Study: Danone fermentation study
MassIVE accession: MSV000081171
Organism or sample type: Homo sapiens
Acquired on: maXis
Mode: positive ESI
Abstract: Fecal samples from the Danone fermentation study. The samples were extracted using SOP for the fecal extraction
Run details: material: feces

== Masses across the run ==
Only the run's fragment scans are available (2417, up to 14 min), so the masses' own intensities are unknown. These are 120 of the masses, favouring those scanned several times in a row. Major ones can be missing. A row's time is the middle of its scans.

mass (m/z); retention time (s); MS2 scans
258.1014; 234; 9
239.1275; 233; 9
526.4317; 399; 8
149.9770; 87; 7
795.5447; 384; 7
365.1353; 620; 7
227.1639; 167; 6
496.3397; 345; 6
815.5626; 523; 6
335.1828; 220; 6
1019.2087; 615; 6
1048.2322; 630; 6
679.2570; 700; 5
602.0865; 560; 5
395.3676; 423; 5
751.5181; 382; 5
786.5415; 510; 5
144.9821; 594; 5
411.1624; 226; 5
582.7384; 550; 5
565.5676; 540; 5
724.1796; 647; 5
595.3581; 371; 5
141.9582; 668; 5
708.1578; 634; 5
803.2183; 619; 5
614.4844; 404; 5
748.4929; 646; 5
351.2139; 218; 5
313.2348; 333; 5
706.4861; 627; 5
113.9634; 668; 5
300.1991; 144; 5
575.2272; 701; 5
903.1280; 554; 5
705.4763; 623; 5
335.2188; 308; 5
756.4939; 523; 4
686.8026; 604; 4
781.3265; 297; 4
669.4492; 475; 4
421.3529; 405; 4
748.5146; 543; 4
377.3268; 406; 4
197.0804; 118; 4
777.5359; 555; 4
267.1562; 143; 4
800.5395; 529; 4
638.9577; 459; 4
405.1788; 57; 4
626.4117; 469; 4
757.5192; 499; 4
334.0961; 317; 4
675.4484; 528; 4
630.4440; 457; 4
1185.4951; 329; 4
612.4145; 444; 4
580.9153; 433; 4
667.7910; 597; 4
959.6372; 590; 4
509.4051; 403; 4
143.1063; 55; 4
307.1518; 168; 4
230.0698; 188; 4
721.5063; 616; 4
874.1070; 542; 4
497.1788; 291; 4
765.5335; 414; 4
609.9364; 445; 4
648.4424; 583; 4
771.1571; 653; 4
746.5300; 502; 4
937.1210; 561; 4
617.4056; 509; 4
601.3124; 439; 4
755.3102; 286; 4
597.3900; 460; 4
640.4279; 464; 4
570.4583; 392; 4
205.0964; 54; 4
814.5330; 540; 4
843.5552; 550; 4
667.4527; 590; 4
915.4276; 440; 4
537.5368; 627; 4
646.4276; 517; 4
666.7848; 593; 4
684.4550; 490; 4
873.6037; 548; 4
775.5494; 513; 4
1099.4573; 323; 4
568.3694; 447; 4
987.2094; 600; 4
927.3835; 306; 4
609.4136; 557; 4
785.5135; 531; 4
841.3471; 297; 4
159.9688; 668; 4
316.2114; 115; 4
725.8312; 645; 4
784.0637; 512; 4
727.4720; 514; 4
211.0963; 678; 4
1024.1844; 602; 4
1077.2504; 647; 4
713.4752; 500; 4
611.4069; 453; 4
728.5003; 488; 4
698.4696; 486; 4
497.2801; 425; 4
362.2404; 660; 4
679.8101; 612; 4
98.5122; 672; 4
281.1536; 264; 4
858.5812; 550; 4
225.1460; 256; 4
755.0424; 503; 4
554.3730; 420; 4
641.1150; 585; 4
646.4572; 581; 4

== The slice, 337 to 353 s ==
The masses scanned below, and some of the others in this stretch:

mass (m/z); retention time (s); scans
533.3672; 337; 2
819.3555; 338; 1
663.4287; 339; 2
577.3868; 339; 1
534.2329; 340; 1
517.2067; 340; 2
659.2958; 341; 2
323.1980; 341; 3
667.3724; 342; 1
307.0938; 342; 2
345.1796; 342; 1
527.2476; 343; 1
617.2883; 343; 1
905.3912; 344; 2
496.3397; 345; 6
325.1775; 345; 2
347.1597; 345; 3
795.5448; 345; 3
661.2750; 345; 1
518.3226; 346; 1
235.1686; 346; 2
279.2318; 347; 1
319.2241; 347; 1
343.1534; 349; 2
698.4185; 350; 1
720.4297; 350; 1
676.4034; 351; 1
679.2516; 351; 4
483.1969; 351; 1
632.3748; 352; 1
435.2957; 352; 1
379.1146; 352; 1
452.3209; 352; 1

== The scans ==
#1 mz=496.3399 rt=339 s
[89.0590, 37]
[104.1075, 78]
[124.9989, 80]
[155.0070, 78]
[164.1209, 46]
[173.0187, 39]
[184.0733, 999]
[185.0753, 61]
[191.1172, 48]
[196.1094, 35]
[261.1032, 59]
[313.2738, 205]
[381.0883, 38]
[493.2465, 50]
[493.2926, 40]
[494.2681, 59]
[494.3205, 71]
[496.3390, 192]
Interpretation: [M+H]+ of LPC 16:0, C24H50NO7P (rule-based lipid annotation). The spectrum gives chain length, not branching or attachment site.
Fragment ions: m/z 104.1075 C5H14NO+; m/z 124.9989 C2H6O4P+; m/z 184.0733 C5H15NO4P+; m/z 313.2738 C19H37O3+ (loss of C5H14NO4P); m/z 496.3390 C24H51NO7P+ precursor

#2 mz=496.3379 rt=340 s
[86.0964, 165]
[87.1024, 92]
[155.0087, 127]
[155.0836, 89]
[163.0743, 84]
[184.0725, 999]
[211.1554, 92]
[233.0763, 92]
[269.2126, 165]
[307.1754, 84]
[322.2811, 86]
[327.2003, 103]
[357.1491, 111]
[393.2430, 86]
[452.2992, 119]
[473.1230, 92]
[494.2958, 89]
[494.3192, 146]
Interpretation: Tentative composition C24H51NO7P+.
Fragment ions: m/z 86.0964 C5H12N+; m/z 155.0836 C5H16O3P+; m/z 163.0743 C10H11O2+; m/z 184.0725 C5H15NO4P+; m/z 269.2126 C19H27N+•

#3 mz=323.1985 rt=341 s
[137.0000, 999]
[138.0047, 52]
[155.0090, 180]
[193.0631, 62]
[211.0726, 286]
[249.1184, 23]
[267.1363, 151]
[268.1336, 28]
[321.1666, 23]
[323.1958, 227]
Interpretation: [M+H]+ of C15H31O5P, probably butyl 3-dibutoxyphosphorylpropanoate, CCCCOC(=O)CCP(=O)(OCCCC)OCCCC.
Fragment ions: m/z 137.0000 C3H6O4P+ (loss of C12H26O); m/z 193.0631 C7H14O4P+ (loss of C8H18O); m/z 211.0726 C7H16O5P+ (loss of C8H16); m/z 267.1363 C11H24O5P+ (loss of C4H8); m/z 323.1958 C15H32O5P+ precursor
Candidates for C15H31O5P [M+H]+, with the chance of each: butyl 3-dibutoxyphosphorylpropanoate, CCCCOC(=O)CCP(=O)(OCCCC)OCCCC, p=73%; other, p=27%

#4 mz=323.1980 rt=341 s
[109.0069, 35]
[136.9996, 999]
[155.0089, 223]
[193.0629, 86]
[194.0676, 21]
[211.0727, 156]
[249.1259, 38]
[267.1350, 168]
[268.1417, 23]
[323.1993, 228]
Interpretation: [M+H]+ of C15H31O5P, probably butyl 3-dibutoxyphosphorylpropanoate, CCCCOC(=O)CCP(=O)(OCCCC)OCCCC.
Fragment ions: m/z 136.9996 C3H6O4P+ (loss of C12H26O); m/z 193.0629 C7H14O4P+ (loss of C8H18O); m/z 211.0727 C7H16O5P+ (loss of C8H16); m/z 267.1350 C11H24O5P+ (loss of C4H8); m/z 323.1993 C15H32O5P+ precursor
Candidates for C15H31O5P [M+H]+, with the chance of each: butyl 3-dibutoxyphosphorylpropanoate, CCCCOC(=O)CCP(=O)(OCCCC)OCCCC, p=73%; other, p=27%

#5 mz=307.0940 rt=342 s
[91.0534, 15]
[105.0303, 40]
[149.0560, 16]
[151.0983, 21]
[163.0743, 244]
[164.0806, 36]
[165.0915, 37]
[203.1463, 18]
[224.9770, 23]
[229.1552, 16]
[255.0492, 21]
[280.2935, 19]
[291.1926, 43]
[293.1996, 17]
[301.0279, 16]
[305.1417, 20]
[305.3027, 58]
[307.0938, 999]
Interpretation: Tentative composition C17H16NaO4+.
Fragment ions: m/z 91.0534 C7H7+; m/z 105.0303 C5H6NaO+; m/z 163.0743 C10H11O2+ (loss of C7H5NaO2); m/z 165.0915 C10H13O2+ (loss of C7H3NaO2); m/z 307.0938 C17H16NaO4+ precursor
Candidates for C17H16O4 [M+Na]+, with the chance of each: CC(COC(=O)c1ccccc1)OC(=O)c1ccccc1, p=33%; 3-benzoyloxypropyl benzoate, O=C(OCCCOC(=O)c1ccccc1)c1ccccc1, p=14%; other, p=53%

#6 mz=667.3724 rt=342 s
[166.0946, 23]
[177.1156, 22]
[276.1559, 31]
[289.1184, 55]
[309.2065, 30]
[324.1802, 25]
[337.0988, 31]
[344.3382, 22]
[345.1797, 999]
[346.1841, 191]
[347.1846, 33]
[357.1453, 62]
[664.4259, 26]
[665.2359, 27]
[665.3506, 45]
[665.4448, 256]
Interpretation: Comes out with scan 3, and together they fit one molecule, C15H31O5P, as [M+H]+ there and [2M+Na]+ here. [2M+Na]+ of C15H31O5P; best candidate, uncertain: butyl 3-dibutoxyphosphorylpropanoate, CCCCOC(=O)CCP(=O)(OCCCC)OCCCC. This ion alone may not settle the call.
Fragment ions: m/z 345.1797 C15H31NaO5P+

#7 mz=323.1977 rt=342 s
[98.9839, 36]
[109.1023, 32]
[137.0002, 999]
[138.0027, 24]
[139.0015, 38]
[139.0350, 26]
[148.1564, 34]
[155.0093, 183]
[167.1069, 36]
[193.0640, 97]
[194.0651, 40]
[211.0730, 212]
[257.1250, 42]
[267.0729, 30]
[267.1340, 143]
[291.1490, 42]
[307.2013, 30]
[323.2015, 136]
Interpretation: [M+H]+ of C15H31O5P, probably butyl 3-dibutoxyphosphorylpropanoate, CCCCOC(=O)CCP(=O)(OCCCC)OCCCC. Likely class: Organic phosphonic acids and derivatives.
Fragment ions: m/z 137.0002 C3H6O4P+ (loss of C12H26O); m/z 155.0093 C3H8O5P+ (loss of C12H24); m/z 211.0730 C7H16O5P+ (loss of C8H16); m/z 267.1340 C11H24O5P+ (loss of C4H8); m/z 323.2015 C15H32O5P+ precursor
Candidates for C15H31O5P [M+H]+, with the chance of each: butyl 3-dibutoxyphosphorylpropanoate, CCCCOC(=O)CCP(=O)(OCCCC)OCCCC, p=71%; other, p=29%

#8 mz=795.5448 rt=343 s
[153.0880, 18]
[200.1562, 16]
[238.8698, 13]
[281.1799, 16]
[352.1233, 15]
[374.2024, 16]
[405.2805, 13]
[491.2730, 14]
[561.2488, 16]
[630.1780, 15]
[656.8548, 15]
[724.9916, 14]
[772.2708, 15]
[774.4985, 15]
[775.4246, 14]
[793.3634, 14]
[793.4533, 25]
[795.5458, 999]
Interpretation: Tentative composition C39H80NaO14+. This ion alone may not settle the call.

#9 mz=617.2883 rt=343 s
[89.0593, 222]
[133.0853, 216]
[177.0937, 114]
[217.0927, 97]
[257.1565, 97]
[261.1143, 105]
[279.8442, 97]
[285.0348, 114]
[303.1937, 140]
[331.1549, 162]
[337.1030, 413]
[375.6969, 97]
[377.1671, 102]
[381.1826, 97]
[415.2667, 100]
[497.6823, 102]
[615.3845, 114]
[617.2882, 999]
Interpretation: Tentative composition C38H42NaO6+. This ion alone may not settle the call.

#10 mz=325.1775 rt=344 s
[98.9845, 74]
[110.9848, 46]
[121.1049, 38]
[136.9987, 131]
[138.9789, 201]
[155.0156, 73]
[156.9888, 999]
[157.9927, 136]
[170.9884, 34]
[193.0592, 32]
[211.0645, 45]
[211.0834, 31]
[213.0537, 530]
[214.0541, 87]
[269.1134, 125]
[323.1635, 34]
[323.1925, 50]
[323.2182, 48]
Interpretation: Tentative composition C14H30O6P+. This scan alone may not settle the call.
Fragment ions: m/z 98.9845 H4O4P+; m/z 110.9848 CH4O4P+; m/z 136.9987 C3H6O4P+ (loss of C11H24O2); m/z 138.9789 C2H4O5P+ (loss of C12H26O); m/z 156.9888 C2H6O6P+ (loss of C12H24); m/z 269.1134 C10H22O6P+ (loss of C4H8)

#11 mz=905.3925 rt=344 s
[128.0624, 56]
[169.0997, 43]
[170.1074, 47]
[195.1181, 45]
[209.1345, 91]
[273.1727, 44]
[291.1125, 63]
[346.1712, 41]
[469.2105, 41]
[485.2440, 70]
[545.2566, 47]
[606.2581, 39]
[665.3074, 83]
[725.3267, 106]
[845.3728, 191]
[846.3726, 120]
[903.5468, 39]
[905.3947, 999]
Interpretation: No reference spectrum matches. No formula scored well. Losses from the precursor: C2H4O2 to 845.3728, C6H12O6 to 725.3267.

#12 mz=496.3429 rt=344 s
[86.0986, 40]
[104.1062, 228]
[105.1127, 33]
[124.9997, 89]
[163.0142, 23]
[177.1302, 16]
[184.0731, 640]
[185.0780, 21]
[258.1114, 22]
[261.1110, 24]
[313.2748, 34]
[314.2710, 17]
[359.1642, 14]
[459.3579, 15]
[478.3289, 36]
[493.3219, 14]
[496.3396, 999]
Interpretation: C24H50NO7P, [M+H]+: LPC 16:0 or an isomer (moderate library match).
Fragment ions: m/z 104.1062 C5H14NO+; m/z 124.9997 C2H6O4P+; m/z 184.0731 C5H15NO4P+; m/z 313.2748 C19H37O3+ (loss of C5H14NO4P); m/z 478.3289 C24H49NO6P+ (loss of H2O); m/z 496.3396 C24H51NO7P+ precursor

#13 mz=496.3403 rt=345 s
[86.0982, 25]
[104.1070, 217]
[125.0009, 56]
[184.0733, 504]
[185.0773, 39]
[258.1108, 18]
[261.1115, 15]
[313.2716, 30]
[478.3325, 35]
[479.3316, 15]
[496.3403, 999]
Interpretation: Lipid: LPC 16:0 (C24H50NO7P, [M+H]+).
Fragment ions: m/z 104.1070 C5H14NO+; m/z 184.0733 C5H15NO4P+; m/z 313.2716 C19H37O3+ (loss of C5H14NO4P); m/z 496.3403 C24H51NO7P+ precursor

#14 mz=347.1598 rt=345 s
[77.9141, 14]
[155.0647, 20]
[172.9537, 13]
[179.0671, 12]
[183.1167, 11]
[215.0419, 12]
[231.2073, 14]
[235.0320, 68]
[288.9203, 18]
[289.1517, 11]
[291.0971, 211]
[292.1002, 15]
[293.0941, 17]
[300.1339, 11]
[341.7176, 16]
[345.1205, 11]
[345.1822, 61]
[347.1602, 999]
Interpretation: Tentative composition C14H29NaO6P+.
Fragment ions: m/z 183.1167 C14H15+; m/z 291.0971 C10H21NaO6P+ (loss of C4H8); m/z 347.1602 C14H29NaO6P+ precursor
Candidates for C14H29O6P [M+Na]+, with the chance of each: CC(OP(=O)(OC(C)(C)C)OC(C)(C)C)C(C)(C)C(=O)O, p=6%; CC(C)(COP(=O)(OC(C)(C)C)OC(C)(C)C)CC(=O)O, p=4%; other, p=90%

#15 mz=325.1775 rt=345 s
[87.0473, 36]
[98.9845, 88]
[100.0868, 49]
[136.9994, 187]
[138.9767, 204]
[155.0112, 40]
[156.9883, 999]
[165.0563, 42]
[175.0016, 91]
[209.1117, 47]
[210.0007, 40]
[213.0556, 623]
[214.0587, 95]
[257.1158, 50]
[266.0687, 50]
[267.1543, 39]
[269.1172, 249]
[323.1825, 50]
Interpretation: Tentative composition C14H30O6P+. This scan alone may not settle the call.

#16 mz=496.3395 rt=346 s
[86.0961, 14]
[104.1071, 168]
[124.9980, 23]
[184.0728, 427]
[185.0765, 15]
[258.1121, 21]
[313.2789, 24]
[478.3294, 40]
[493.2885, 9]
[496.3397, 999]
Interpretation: LPC 16:0, C24H50NO7P, [M+H]+; lysophosphatidylcholine by its class-specific fragments.
Fragment ions: m/z 104.1071 C5H14NO+; m/z 184.0728 C5H15NO4P+; m/z 478.3294 C24H49NO6P+ (loss of H2O); m/z 496.3397 C24H51NO7P+ precursor

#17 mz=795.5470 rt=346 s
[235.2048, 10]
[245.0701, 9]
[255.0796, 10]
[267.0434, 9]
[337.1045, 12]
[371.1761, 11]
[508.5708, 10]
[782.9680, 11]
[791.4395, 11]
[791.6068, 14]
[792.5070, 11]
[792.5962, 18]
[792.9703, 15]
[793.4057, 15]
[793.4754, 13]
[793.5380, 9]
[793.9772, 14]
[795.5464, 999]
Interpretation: Tentative composition C39H80NaO14+. This ion alone may not settle the call.

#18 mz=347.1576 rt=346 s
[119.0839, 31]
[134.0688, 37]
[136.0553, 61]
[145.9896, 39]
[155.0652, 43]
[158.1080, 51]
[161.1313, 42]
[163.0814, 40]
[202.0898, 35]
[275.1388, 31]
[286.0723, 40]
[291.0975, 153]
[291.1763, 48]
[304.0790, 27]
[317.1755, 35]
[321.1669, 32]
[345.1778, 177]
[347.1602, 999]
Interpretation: Tentative composition C14H29NaO6P+. This scan alone may not settle the call.

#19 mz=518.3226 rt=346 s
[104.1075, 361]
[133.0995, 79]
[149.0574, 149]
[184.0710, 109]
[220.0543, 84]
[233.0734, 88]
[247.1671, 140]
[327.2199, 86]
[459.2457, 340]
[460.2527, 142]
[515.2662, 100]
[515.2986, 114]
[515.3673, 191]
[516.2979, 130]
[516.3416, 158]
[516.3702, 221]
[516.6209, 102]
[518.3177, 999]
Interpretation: Elutes with scan 1, and together they fit one molecule, C24H50NO7P, as [M+H]+ there and [M+Na]+ here. Tentatively the lipid LPC 16:0 (C24H50NO7P, [M+Na]+).

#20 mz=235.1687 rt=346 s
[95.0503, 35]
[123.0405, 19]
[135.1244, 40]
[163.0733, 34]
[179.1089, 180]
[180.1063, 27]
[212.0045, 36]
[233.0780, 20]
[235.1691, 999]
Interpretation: The ion is C15H23O2+. This scan alone may not settle the call.

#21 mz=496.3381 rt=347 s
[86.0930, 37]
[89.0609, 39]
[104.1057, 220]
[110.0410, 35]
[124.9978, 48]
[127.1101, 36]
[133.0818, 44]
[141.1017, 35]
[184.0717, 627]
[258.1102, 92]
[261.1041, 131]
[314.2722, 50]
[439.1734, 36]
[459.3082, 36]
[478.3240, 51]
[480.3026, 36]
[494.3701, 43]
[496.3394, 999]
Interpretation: Lipid: LPC 16:0 (C24H50NO7P, [M+H]+).
Fragment ions: m/z 258.1102 C8H21NO6P+; m/z 496.3394 C24H51NO7P+ precursor

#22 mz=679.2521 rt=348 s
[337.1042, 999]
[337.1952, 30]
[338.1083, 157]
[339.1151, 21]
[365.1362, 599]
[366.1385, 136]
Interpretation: Tentative composition C38H40NaO10+. This ion alone may not settle the call.
Fragment ions: m/z 337.1042 C18H18NaO5+

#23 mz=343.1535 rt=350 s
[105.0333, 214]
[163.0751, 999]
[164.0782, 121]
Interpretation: Likely Di(propylene glycol) dibenzoate, CC(COCC(C)OC(=O)c1ccccc1)OC(=O)c1ccccc1 or a close isomer (C20H22O5, [M+H]+). Likely class: Benzene and substituted derivatives.
Fragment ions: m/z 105.0333 C7H5O+; m/z 163.0751 C10H11O2+ (loss of C10H12O3)
Candidates for C20H22O5 [M+H]+, with the chance of each: Di(propylene glycol) dibenzoate, CC(COCC(C)OC(=O)c1ccccc1)OC(=O)c1ccccc1, p=34%; 2-(2-benzoyloxypropoxy)propyl benzoate, CC(COC(=O)c1ccccc1)OCC(C)OC(=O)c1ccccc1, p=11%; 3-(3-benzoyloxypropoxy)propyl benzoate, O=C(OCCCOCCCOC(=O)c1ccccc1)c1ccccc1, p=10%; 2-(1-benzoyloxypropan-2-yloxy)propyl benzoate, CC(COC(=O)c1ccccc1)OC(C)COC(=O)c1ccccc1, p=9%; other, p=36%

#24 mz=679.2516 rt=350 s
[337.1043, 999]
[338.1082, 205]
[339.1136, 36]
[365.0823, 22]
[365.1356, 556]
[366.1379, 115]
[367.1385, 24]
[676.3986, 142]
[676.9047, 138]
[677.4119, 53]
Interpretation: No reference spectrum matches. Tentative formulas, best first: C38H40NaO10+ 0.13.

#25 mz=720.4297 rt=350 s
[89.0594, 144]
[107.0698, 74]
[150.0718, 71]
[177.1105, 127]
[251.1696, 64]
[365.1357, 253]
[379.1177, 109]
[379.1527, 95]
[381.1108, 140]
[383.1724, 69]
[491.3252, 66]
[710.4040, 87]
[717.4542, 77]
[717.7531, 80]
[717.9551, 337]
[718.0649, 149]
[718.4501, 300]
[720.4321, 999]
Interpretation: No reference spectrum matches. No formula scored well. Small ions: 107.0698 C4H11O3+, 89.0594 C4H9O2+. Often a marker: 89.0594 (polyethylene glycol unit); isomers are possible.

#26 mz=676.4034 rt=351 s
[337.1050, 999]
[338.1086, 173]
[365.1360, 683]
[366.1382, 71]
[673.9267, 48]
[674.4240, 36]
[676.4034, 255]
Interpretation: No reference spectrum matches. Tentative formulas, best first: C37H58NO10+ 0.14.

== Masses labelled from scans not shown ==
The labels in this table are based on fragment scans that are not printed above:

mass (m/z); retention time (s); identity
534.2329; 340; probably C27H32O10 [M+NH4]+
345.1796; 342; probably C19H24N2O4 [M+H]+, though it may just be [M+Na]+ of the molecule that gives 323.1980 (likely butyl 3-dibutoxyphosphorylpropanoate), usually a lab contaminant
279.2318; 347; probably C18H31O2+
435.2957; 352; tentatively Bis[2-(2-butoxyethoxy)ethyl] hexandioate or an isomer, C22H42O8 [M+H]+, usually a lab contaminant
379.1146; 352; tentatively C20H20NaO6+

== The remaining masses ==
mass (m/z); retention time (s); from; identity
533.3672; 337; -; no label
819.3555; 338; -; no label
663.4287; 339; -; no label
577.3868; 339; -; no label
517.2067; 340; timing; probably [M+H]+ of the molecule that gives 534.2329 (C27H32O10)
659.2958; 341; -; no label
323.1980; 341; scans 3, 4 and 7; likely butyl 3-dibutoxyphosphorylpropanoate, C15H31O5P [M+H]+, usually a lab contaminant
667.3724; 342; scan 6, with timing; probably [2M+Na]+ of the molecule that gives 323.1980 (likely butyl 3-dibutoxyphosphorylpropanoate), usually a lab contaminant
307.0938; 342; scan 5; tentatively C17H16NaO4+
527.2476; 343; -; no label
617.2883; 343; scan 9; tentatively C38H42NaO6+
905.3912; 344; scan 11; no label
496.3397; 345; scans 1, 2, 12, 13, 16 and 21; LPC 16:0, C24H50NO7P [M+H]+
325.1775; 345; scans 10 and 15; tentatively C14H30O6P+
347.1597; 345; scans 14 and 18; tentatively C14H29NaO6P+
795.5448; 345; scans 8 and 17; tentatively C39H80NaO14+
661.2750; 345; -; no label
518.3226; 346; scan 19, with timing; probably [M+Na]+ of the molecule that gives 496.3397 (LPC 16:0)
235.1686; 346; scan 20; probably C15H23O2+
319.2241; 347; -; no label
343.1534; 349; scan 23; likely Di(propylene glycol) dibenzoate or an isomer, C20H22O5 [M+H]+, usually a lab contaminant
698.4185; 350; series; likely an ethoxylated polymer, one of a series 44.026 Da apart in neutral mass
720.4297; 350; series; likely an ethoxylated polymer, one of a series 44.026 Da apart in neutral mass
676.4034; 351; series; likely an ethoxylated polymer, one of a series 44.026 Da apart in neutral mass
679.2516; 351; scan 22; tentatively C38H40NaO10+
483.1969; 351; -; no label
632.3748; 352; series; likely an ethoxylated polymer, one of a series 44.026 Da apart in neutral mass
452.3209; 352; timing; probably [M+NH4]+ of the molecule that gives 435.2957 (tentatively Bis[2-(2-butoxyethoxy)ethyl] hexandioate or an isomer), usually a lab contaminant

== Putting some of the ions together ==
- At 340 s, 2 masses probably come from one molecule, C27H32O10: 534.2329 [M+NH4]+ and 517.2067 [M+H]+.
- At 341 s, 2 masses probably come from one molecule, likely butyl 3-dibutoxyphosphorylpropanoate (C15H31O5P), usually a lab contaminant: 323.1980 [M+H]+ and 667.3724 [2M+Na]+.
- At 345 s, 2 masses probably come from one molecule, LPC 16:0 (C24H50NO7P): 496.3397 [M+H]+ and 518.3226 [M+Na]+.
- At 352 s, 2 masses probably come from one molecule, tentatively Bis[2-(2-butoxyethoxy)ethyl] hexandioate or an isomer (C22H42O8), usually a lab contaminant: 435.2957 [M+H]+ and 452.3209 [M+NH4]+.